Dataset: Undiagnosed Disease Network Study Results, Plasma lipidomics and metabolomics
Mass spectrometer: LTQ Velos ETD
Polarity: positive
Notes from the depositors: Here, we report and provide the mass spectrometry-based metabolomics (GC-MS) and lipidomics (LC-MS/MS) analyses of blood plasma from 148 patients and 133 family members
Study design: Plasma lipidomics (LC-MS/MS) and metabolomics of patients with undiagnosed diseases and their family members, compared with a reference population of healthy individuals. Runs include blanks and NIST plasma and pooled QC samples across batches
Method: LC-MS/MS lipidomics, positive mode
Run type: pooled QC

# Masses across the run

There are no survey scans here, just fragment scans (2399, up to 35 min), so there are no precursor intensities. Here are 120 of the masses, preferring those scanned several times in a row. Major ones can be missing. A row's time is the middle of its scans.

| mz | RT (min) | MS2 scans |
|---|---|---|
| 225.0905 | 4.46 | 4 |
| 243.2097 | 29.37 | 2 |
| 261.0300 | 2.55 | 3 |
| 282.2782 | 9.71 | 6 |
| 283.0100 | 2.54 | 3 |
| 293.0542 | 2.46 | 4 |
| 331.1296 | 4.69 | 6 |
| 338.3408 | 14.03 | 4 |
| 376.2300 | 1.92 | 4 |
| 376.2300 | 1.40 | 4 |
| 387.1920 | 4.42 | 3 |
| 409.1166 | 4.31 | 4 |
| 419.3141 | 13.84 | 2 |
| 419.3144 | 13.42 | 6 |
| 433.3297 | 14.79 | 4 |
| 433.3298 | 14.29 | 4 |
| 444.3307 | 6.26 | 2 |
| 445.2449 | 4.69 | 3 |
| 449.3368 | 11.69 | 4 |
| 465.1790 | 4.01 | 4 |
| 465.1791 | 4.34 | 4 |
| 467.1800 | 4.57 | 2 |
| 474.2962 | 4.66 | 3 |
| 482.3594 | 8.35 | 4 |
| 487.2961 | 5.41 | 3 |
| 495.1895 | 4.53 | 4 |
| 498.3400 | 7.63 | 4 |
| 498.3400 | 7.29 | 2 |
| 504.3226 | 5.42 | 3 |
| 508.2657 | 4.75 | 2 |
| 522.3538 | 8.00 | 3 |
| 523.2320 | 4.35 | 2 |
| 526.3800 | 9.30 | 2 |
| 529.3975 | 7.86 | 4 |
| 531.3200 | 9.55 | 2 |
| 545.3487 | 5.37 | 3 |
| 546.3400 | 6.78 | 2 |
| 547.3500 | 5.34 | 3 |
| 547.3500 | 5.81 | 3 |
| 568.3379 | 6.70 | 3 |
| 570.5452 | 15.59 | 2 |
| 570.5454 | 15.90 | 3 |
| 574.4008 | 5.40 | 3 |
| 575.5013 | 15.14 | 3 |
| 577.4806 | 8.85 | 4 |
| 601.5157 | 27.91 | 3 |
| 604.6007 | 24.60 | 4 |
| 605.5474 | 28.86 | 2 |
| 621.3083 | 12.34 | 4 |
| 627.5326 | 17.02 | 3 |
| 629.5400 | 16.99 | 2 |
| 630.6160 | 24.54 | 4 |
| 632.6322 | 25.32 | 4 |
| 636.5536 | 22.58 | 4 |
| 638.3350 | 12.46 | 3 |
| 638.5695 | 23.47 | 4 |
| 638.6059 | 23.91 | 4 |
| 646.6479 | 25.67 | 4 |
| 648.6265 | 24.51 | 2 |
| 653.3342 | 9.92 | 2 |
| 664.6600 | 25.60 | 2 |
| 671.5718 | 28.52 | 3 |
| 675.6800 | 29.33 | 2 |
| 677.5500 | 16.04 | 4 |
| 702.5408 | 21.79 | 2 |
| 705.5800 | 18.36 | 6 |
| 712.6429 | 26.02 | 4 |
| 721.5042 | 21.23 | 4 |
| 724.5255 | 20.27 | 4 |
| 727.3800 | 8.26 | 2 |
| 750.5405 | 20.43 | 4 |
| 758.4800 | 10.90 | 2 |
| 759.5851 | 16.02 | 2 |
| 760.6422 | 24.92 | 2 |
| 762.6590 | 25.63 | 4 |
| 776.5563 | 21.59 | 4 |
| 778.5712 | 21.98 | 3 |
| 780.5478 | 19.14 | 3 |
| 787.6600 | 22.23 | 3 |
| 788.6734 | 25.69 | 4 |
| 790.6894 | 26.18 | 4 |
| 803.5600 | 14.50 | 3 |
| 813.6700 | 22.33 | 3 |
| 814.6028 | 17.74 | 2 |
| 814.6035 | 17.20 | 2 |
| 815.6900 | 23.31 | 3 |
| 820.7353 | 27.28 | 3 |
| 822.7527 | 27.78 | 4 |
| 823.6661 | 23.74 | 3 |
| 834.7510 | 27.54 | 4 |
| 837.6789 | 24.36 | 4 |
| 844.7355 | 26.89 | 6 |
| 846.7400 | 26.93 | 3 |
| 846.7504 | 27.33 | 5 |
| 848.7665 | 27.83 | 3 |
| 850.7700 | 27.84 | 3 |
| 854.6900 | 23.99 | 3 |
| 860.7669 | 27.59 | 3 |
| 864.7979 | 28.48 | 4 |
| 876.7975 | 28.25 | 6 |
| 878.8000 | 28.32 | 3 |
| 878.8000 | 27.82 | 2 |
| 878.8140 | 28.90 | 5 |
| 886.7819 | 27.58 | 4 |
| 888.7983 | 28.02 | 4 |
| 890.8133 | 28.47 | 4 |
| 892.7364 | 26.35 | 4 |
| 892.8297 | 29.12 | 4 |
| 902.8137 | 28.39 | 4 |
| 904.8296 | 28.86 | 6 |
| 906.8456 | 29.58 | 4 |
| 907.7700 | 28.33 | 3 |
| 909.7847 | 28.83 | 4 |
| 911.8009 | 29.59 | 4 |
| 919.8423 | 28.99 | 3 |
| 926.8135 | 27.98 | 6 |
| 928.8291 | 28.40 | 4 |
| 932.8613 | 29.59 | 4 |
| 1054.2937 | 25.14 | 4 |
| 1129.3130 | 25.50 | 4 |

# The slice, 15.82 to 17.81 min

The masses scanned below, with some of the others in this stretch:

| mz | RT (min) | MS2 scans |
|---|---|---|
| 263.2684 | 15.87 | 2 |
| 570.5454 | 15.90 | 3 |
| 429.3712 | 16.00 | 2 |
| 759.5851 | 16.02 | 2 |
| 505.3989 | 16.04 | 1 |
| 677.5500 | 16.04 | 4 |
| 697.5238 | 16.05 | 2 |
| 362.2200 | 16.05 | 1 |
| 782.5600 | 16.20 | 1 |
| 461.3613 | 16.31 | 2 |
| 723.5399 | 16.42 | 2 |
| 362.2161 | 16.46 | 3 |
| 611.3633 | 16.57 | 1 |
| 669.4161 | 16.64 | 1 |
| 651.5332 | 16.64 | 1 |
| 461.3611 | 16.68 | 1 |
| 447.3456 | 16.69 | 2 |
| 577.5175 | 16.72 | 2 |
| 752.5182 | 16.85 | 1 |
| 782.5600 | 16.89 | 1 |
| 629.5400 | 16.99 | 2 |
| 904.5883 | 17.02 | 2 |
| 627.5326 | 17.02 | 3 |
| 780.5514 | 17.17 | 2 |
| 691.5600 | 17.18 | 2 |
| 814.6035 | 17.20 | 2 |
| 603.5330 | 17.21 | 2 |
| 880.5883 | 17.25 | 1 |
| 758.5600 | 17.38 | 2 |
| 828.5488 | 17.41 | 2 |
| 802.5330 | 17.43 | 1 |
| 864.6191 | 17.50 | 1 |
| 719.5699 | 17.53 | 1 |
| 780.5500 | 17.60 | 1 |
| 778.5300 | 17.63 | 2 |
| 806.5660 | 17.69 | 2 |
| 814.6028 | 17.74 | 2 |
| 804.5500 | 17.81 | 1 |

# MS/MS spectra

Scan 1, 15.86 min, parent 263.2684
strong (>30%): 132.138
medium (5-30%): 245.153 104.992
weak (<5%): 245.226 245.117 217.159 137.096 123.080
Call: Tentative composition C14H35N2O2+. (p = 0.74).
Peak assignments:
132.138 C7H18NO+

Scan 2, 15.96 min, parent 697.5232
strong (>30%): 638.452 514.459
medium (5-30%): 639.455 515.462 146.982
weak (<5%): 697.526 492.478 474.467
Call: [M+Na]+ of SM 32:1;O2, C37H75N2O6P. (p = 0.96).
Peak assignments:
146.982 C2H5NaO4P+
638.452 C34H66NNaO6P+ (C3H9N lost)
697.526 C37H75N2NaO6P+ precursor

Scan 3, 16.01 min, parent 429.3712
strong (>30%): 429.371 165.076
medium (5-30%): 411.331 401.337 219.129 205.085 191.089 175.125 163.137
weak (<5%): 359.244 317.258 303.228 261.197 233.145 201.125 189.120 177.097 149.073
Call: The ion is C29H49O2+. This scan alone may not settle the call. Some main peaks are unassigned, so the spectrum may be mixed.

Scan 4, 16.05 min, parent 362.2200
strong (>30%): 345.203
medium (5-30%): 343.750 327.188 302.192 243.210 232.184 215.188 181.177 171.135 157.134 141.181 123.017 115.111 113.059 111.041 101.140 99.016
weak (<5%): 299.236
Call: Low-mass fragments fit 157.134 C8H17N2O+, 113.059 C6H9O2+. Formula: undetermined. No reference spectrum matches.

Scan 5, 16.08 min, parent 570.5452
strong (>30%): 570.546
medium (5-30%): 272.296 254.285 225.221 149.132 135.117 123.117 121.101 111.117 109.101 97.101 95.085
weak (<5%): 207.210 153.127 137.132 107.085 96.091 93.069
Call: Low-mass fragments fit 153.127 C10H17O+, 149.132 C11H17+, 137.132 C10H17+, 135.117 C10H15+, 123.117 C9H15+, 121.101 C9H13+, 111.117 C8H15+, 109.101 C8H13+, 107.085 C8H11+, 97.101 C7H13+, 95.085 C7H11+, 93.069 C7H9+. Formula: undetermined. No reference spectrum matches.

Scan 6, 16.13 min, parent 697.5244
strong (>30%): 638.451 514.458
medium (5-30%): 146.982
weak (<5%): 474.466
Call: [M+Na]+ of SM 32:1;O2, C37H75N2O6P. (p = 0.97).
Peak assignments:
146.982 C2H5NaO4P+
514.458 C32H61NNaO2+
638.451 C34H66NNaO6P+ (C3H9N lost)

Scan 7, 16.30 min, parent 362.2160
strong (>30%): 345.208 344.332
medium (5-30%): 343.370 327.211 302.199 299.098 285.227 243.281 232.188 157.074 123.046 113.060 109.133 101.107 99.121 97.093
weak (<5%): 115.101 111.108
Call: The ion is C17H32NO7+. This scan alone may not settle the call.

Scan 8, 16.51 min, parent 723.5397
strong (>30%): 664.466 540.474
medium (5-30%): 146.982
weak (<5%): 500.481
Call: A weak lead: SM 34:2;O2, C39H77N2O6P, [M+Na]+. (p = 0.54).
Peak assignments:
146.982 C2H5NaO4P+
664.466 C36H68NNaO6P+ (C3H9N lost)

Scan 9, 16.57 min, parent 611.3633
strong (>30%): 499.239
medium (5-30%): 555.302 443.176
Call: Tentative composition C40H52O3P+. (p = 0.66). Likely class: Benzene and substituted derivatives.
Peak assignments:
443.176 C28H28O3P+
499.239 C32H36O3P+
555.302 C36H44O3P+ (C4H8 lost)
Possible structures for C40H51O3P [M+H]+ (probability):
CC(C)(C)c1ccc(OP(Oc2ccc(-c3ccccc3)cc2)Oc2ccc(C(C)(C)C)cc2C(C)(C)C)c(C(C)(C)C)c1 (in silico): 10%
none of these: 90%

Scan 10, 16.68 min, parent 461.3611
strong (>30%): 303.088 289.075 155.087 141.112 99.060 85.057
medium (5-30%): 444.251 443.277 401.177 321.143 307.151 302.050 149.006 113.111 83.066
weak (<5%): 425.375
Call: The ion is C29H49O4+. This scan alone may not settle the call. Some main peaks are unassigned, so the spectrum may be mixed.

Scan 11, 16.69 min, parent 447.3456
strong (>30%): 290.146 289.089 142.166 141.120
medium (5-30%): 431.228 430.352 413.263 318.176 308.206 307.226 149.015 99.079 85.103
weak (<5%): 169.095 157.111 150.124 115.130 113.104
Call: Tentative composition C28H47O4+. Some main peaks are unassigned, so the spectrum may be mixed.

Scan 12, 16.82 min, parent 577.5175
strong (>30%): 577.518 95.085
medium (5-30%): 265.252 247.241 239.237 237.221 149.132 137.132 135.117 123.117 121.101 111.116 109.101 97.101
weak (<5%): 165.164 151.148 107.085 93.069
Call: The ion is C37H69O4+. (p = 1.00). Likely class: Glycerolipids.
Peak assignments:
93.069 C7H9+
95.085 C7H11+
97.101 C7H13+
107.085 C8H11+
109.101 C8H13+
111.116 C8H15+
121.101 C9H13+
123.117 C9H15+
135.117 C10H15+
137.132 C10H17+
149.132 C11H17+
151.148 C11H19+
165.164 C12H21+
237.221 C16H29O+
239.237 C16H31O+
247.241 C18H31+
265.252 C18H33O+
577.518 C37H69O4+ precursor

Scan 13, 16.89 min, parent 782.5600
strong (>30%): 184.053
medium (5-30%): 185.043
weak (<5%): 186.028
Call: Tentative composition C44H79NO8P+. What was isolated is the M+2 isotope of that ion. (p = 0.56)

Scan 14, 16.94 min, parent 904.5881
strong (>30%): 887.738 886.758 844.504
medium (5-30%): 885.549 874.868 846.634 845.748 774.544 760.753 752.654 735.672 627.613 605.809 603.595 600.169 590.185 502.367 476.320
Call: Tentative composition C47H87NO13P+.

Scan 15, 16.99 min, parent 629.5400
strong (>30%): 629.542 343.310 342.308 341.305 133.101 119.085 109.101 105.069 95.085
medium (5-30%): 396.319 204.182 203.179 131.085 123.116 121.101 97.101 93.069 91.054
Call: Tentative composition C41H71O4+. What was isolated is the M+2 isotope of that ion. (p = 0.72)

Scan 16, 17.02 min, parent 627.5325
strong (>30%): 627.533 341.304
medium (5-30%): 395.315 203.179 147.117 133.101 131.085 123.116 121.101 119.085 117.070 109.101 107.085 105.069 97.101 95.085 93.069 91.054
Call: Tentative composition C41H71O4+.
Peak assignments:
91.054 C7H7+
93.069 C7H9+
95.085 C7H11+
97.101 C7H13+
105.069 C8H9+
107.085 C8H11+
109.101 C8H13+
117.070 C9H9+
119.085 C9H11+
121.101 C9H13+
123.116 C9H15+
131.085 C10H11+
133.101 C10H13+
147.117 C11H15+
203.179 C15H23+
341.304 C21H41O3+
395.315 C24H43O4+
627.533 C41H71O4+ precursor

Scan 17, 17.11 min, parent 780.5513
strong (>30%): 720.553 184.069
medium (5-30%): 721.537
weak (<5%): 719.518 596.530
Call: Tentative composition C44H79NO8P+.

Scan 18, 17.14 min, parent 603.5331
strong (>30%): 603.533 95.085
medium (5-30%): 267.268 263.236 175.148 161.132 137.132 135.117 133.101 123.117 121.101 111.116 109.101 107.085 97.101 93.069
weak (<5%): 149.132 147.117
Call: Ion C39H71O4+, likely [M+H-H2O]+ of C39H72O5; structure open. (p = 0.92). Likely class: Glycerolipids.
Peak assignments:
93.069 C7H9+
95.085 C7H11+
97.101 C7H13+
107.085 C8H11+
109.101 C8H13+
111.116 C8H15+
121.101 C9H13+
123.117 C9H15+
133.101 C10H13+
135.117 C10H15+
137.132 C10H17+
147.117 C11H15+
149.132 C11H17+
161.132 C12H17+
175.148 C13H19+
263.236 C18H31O+
267.268 C18H35O+
603.533 C39H71O4+ precursor

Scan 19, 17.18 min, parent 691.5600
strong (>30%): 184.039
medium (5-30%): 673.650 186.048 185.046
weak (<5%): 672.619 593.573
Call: Reads as inorganic or metal-containing ion. This scan alone may not settle the call. (p = 0.77)

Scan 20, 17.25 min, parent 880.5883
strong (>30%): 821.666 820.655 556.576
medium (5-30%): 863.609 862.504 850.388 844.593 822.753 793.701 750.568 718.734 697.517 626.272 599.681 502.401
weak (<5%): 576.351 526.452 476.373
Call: Tentative composition C45H87NO13P+. This scan alone may not settle the call.

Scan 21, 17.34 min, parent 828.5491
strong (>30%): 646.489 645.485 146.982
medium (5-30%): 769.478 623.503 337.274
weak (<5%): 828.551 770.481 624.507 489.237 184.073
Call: Ion C46H80NNaO8P+, likely [M+Na]+ of C46H80NO8P; structure open. (p = 0.98). Likely class: Glycerophospholipids.
Peak assignments:
146.982 C2H5NaO4P+
337.274 C21H37O3+
623.503 C41H67O4+
769.478 C43H71NaO8P+ (C3H9N lost)
828.551 C46H80NNaO8P+ precursor

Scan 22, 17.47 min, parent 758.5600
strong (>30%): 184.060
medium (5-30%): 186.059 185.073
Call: Tentative formulas, best first: C42H82NO6P2+ 0.14. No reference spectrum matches.

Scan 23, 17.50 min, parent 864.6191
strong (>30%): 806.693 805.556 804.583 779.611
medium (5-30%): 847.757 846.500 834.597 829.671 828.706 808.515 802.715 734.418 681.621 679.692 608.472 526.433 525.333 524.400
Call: Tentative composition C46H90NO11S+. This scan alone may not settle the call.

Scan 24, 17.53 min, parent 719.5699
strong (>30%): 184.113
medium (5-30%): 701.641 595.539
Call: A weak lead: SM 34:1;O3, C39H79N2O7P, [M+H]+. This scan alone may not settle the call. (p = 0.56).
Peak assignments:
595.539 C36H71N2O4+

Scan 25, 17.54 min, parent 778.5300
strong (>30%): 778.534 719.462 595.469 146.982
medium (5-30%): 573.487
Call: Tentative composition C42H78NNaO8P+. (p = 0.51).
Peak assignments:
146.982 C2H5NaO4P+
573.487 C37H65O4+
719.462 C39H69NaO8P+ (C3H9N lost)
778.534 C42H78NNaO8P+ precursor

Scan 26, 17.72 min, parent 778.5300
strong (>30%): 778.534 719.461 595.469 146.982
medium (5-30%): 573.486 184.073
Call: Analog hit: PC 34:1 | [M+Na]+ | delta -4.0313 | -H4. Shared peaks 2, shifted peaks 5. Formula C42H78NO8P, [M+Na]+. Suggests four fewer hydrogens (two more double bonds or rings). The scaffold is a hypothesis.
Peak assignments:
146.982 C2H5NaO4P+
778.534 C42H78NNaO8P+ precursor

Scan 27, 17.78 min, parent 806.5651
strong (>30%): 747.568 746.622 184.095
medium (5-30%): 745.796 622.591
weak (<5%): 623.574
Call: Tentative composition C46H81NO8P+. This scan alone may not settle the call. Some main peaks are unassigned, so the spectrum may be mixed.

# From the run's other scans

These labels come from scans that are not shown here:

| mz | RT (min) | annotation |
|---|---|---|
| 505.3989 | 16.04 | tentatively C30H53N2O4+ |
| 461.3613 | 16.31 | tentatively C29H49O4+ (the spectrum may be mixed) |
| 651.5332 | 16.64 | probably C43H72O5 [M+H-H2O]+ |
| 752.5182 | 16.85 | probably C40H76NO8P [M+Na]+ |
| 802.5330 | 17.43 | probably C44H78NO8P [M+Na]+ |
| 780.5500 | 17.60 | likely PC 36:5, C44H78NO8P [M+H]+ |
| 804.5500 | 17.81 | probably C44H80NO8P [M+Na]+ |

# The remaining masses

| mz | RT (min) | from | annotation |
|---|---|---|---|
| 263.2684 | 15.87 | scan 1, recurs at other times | tentatively C14H35N2O2+ (perhaps background, or a peak's tail) |
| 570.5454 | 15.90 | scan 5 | no label |
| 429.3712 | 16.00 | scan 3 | probably C29H49O2+ (the spectrum may be mixed) |
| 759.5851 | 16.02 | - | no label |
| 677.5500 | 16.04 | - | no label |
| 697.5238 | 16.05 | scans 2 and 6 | SM 32:1;O2, C37H75N2O6P [M+Na]+ |
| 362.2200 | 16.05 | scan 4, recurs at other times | no label (perhaps background, or a peak's tail) |
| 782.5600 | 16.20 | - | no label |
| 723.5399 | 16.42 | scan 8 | tentatively SM 34:2;O2, C39H77N2O6P [M+Na]+ |
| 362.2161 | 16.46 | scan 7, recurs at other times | probably C17H32NO7+ (perhaps background, or a peak's tail) |
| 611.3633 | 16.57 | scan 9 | tentatively C40H52O3P+ |
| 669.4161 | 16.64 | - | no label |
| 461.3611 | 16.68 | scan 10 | probably C29H49O4+ (the spectrum may be mixed) |
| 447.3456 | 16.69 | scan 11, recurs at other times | tentatively C28H47O4+ (the spectrum may be mixed) (perhaps background, or a peak's tail) |
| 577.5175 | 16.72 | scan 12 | C37H69O4+ |
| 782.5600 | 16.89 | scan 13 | perhaps an isotope peak of C44H79NO8P+ |
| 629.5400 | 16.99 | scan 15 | perhaps an isotope peak of C41H71O4+ |
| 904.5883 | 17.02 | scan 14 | tentatively C47H87NO13P+ |
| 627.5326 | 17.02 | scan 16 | tentatively C41H71O4+ |
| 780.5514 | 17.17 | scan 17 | tentatively C44H79NO8P+ |
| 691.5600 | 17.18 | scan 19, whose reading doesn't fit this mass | no label |
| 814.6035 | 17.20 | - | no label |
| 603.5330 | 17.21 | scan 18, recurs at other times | probably C39H72O5 [M+H-H2O]+ (perhaps background, or a peak's tail) |
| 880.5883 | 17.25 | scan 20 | tentatively C45H87NO13P+ |
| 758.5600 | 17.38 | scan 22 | no label |
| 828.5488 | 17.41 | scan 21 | probably C46H80NO8P [M+Na]+ |
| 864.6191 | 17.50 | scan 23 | tentatively C46H90NO11S+ |
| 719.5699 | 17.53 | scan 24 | tentatively SM 34:1;O3, C39H79N2O7P [M+H]+ |
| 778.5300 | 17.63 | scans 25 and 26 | probably C42H78NO8P [M+Na]+ |
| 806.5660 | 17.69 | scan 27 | tentatively C46H81NO8P+ (the spectrum may be mixed) |
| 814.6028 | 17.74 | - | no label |